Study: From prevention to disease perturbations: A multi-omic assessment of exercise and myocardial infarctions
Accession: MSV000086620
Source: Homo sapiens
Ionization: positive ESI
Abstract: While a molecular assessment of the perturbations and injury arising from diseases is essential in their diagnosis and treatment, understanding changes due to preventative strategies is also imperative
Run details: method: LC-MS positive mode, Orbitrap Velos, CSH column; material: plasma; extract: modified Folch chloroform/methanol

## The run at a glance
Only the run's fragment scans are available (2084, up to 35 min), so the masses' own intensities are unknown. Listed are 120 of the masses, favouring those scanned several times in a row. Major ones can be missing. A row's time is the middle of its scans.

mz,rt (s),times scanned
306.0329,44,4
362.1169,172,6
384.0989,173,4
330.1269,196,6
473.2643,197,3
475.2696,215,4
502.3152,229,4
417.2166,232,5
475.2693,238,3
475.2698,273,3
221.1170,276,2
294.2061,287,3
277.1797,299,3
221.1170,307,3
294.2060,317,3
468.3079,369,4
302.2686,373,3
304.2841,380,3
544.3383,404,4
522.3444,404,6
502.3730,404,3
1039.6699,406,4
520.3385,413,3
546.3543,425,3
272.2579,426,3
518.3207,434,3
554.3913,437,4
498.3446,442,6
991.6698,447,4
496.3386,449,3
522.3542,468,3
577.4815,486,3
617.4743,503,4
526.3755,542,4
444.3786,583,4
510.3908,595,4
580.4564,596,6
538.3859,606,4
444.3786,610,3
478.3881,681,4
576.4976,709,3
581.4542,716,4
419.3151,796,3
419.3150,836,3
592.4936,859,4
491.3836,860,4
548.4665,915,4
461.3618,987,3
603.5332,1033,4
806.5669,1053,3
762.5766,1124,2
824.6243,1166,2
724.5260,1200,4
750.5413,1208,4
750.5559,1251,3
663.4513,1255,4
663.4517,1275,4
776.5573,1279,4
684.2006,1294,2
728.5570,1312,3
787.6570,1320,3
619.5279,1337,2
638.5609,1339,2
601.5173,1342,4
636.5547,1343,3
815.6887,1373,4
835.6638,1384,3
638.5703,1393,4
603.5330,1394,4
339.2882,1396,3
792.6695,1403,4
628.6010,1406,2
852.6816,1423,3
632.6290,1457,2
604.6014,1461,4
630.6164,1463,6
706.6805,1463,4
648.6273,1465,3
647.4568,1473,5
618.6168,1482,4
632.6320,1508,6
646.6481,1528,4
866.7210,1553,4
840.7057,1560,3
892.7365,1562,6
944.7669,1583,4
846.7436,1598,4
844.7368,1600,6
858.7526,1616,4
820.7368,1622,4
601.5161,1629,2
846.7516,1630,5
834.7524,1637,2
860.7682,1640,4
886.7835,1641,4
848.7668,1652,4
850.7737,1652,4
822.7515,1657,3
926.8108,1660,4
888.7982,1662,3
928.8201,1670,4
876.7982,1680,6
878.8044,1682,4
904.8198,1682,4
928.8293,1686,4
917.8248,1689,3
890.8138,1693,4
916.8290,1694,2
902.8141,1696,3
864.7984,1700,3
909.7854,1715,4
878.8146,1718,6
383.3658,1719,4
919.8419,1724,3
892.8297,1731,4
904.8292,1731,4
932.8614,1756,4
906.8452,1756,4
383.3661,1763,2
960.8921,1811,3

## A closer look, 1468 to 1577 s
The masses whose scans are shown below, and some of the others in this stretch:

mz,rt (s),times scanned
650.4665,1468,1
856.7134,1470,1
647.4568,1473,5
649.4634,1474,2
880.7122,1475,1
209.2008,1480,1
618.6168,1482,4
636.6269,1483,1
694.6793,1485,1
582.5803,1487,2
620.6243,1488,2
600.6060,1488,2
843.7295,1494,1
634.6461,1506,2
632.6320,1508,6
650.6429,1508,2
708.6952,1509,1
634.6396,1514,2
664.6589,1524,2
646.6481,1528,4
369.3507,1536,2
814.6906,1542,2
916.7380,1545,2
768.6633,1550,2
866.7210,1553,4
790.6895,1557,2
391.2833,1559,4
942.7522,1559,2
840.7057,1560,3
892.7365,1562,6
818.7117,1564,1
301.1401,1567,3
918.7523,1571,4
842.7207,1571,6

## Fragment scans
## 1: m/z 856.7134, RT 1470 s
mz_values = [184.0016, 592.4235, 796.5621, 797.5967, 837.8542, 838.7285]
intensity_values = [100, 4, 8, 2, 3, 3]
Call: Ion formula probably C50H99NO7P+. A better scan would help confirm this.

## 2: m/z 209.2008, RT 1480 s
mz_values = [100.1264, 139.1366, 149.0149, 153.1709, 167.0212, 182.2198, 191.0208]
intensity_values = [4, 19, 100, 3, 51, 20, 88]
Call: Ion formula C13H25N2+; adduct and structure open. A better scan would help confirm this. Some main peaks are unassigned, so the spectrum may be mixed.

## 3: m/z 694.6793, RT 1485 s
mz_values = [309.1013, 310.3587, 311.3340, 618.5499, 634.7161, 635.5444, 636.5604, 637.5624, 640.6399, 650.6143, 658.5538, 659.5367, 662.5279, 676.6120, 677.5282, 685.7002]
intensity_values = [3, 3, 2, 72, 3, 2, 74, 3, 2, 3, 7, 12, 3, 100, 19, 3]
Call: Likely inorganic or metal-containing ion. Confidence 0.65.

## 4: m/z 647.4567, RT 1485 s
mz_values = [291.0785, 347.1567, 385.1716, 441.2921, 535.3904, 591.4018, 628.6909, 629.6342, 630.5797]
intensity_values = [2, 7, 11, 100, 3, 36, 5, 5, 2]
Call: [M+H]+ of C42H63O3P; best candidate, uncertain: Irgafos 168, CC(C)(C)c1ccc(OP(Oc2ccc(C(C)(C)C)cc2C(C)(C)C)Oc2ccc(C(C)(C)C)cc2C(C)(C)C)c(C(C)(C)C)c1. Confidence 0.70.
Structure candidates for C42H63O3P [M+H]+, most likely first:
Irgafos 168, CC(C)(C)c1ccc(OP(Oc2ccc(C(C)(C)C)cc2C(C)(C)C)Oc2ccc(C(C)(C)C)cc2C(C)(C)C)c(C(C)(C)C)c1 (70%)
tris(2,5-dibutylphenyl) phosphite, CCCCc1ccc(CCCC)c(OP(Oc2cc(CCCC)ccc2CCCC)Oc2cc(CCCC)ccc2CCCC)c1 (4%)
something else (26%)

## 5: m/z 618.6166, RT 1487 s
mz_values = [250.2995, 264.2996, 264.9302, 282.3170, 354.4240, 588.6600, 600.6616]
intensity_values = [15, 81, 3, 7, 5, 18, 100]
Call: Ion formula C41H80NO2+; adduct and structure open. A better scan would help confirm this. Some main peaks are unassigned, so the spectrum may be mixed.

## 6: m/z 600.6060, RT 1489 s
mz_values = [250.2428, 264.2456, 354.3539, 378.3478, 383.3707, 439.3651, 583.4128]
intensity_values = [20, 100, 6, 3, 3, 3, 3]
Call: Tentatively the lipid Cer 41:1;O2 (C41H81NO3, [M+H-2H2O]+). This ion alone may not settle the call. Confidence 0.56.

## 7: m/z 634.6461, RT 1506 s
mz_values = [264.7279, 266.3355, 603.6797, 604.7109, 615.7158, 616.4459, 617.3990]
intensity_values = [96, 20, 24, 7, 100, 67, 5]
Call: Likely inorganic or metal-containing ion. Confidence 0.65.

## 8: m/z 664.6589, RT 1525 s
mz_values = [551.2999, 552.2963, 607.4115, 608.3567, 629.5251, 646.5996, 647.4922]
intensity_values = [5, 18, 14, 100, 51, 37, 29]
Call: Ion formula probably C43H86NO3+. A better scan would help confirm this. Some main peaks are unassigned, so the spectrum may be mixed.

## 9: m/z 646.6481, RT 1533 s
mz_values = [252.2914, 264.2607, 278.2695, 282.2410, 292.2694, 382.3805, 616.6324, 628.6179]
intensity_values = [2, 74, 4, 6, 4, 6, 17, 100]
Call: Ion formula probably C43H84NO2+.

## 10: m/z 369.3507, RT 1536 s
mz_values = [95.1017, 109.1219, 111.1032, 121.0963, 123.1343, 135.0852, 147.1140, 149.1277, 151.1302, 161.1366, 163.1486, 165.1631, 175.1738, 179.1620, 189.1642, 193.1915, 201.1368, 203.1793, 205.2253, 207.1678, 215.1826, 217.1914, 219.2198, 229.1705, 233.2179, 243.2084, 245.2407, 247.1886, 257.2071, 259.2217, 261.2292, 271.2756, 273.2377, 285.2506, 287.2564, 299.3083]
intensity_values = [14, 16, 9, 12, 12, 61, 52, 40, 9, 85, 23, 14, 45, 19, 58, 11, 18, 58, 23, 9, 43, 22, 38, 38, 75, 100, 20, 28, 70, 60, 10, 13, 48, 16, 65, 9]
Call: Ion formula probably C27H45+. A better scan would help confirm this. Some main peaks are unassigned, so the spectrum may be mixed.

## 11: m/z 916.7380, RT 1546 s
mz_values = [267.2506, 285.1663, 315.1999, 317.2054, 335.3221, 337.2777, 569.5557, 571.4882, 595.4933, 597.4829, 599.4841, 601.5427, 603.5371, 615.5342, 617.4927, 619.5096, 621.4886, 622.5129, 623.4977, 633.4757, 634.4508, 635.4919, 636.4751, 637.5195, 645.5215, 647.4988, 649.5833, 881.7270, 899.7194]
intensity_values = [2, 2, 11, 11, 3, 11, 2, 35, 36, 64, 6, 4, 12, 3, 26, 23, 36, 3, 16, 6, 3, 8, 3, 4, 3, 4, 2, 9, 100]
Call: Ion formula probably C59H98NO6+.

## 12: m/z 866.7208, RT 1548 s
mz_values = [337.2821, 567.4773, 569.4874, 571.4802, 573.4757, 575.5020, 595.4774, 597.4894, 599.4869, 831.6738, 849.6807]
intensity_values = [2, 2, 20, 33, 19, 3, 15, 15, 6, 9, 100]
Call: Ion formula probably C55H96NO6+.

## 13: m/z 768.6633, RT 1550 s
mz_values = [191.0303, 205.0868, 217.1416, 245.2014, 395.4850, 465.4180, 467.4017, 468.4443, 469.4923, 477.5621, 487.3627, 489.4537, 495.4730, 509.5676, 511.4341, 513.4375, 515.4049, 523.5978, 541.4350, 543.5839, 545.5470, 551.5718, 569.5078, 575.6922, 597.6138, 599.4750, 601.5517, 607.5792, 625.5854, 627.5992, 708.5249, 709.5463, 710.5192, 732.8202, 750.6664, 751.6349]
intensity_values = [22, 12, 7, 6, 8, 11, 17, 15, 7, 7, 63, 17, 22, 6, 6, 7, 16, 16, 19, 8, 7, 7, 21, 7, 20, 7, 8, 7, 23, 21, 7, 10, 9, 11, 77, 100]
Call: Ion formula probably C53H86NO2+. A better scan would help confirm this.

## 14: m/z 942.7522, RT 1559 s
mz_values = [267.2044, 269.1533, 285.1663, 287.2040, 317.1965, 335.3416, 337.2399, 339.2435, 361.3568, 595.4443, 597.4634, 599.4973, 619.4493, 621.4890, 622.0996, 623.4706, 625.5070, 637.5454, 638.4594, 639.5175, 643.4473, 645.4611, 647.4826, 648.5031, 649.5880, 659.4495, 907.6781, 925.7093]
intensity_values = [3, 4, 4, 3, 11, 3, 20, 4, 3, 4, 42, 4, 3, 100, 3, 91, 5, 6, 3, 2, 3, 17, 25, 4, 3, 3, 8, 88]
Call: Ion formula probably C61H100NO6+. Confidence 0.89.
Annotated peaks:
269.1533: C18H21O2+
317.1965: C16H29O6+
337.2399: C23H31NO+•
597.4634: C42H61O2+
621.4890: C41H65O4+
623.4706: C43H61NO2+•

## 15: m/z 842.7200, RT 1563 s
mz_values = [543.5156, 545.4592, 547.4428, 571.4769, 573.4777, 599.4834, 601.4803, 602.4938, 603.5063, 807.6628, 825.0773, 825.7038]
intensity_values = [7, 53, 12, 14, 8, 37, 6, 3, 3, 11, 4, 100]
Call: Ion formula C53H96NO6+; adduct and structure open.

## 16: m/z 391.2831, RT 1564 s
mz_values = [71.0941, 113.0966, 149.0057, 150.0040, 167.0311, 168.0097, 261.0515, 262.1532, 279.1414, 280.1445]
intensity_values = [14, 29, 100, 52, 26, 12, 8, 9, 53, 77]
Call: Ion formula C24H39O4+; adduct and structure open. A better scan would help confirm this. Some main peaks are unassigned, so the spectrum may be mixed.

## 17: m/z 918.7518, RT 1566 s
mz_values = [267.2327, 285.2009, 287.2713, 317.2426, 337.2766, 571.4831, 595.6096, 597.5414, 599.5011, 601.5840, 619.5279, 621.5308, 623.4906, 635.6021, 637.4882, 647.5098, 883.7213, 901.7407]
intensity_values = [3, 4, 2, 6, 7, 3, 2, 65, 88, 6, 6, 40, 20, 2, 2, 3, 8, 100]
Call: Ion formula C59H100NO6+; adduct and structure open.

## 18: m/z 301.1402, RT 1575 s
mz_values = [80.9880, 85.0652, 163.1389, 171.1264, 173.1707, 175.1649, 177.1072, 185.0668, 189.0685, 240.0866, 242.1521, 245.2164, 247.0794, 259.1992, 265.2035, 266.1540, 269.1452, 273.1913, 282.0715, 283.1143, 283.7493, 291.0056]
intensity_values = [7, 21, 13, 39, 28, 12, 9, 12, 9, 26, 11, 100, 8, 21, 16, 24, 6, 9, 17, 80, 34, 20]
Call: Ion formula probably C16H22NaO4+. A better scan would help confirm this.

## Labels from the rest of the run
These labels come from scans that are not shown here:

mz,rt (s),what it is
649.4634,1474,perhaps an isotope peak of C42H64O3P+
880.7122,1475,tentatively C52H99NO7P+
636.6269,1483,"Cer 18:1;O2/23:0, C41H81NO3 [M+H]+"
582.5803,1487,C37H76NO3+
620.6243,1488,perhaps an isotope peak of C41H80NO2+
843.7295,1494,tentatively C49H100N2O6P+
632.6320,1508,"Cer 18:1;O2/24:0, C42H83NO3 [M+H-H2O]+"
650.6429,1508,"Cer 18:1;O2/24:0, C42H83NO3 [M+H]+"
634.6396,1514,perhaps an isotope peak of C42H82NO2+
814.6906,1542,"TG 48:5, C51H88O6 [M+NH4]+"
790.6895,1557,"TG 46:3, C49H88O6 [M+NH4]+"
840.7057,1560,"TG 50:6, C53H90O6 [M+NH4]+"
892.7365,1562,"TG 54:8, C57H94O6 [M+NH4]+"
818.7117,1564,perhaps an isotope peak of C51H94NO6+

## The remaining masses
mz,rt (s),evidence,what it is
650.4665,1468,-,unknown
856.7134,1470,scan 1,tentatively C50H99NO7P+
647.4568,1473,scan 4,"tentatively Irgafos 168, C42H63O3P [M+H]+, usually a lab contaminant"
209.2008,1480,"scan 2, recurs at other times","probably C13H25N2+ (the spectrum may be mixed) (perhaps background, or a peak's tail)"
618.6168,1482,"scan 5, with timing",probably [M+H-H2O]+ of the molecule that gives 636.6269 (Cer 18:1;O2/23:0)
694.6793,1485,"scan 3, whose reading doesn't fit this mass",unknown
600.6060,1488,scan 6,"tentatively Cer 41:1;O2, C41H81NO3 [M+H-2H2O]+"
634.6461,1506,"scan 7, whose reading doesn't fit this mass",unknown
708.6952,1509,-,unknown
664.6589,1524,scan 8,tentatively C43H86NO3+ (the spectrum may be mixed)
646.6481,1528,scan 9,tentatively C43H84NO2+
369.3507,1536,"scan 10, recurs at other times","tentatively C27H45+ (the spectrum may be mixed) (perhaps background, or a peak's tail)"
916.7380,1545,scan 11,tentatively C59H98NO6+
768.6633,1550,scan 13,tentatively C53H86NO2+
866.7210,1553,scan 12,tentatively C55H96NO6+
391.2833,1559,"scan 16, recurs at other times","probably C24H39O4+ (the spectrum may be mixed) (perhaps background, or a peak's tail)"
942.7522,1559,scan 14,tentatively C61H100NO6+
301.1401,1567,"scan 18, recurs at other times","tentatively C16H22NaO4+ (perhaps background, or a peak's tail)"
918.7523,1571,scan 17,probably C59H100NO6+
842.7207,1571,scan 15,probably C53H96NO6+

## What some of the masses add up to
- At 1483 s, 2 masses probably come from one molecule, Cer 18:1;O2/23:0 (C41H81NO3): 636.6269 [M+H]+ and 618.6168 [M+H-H2O]+.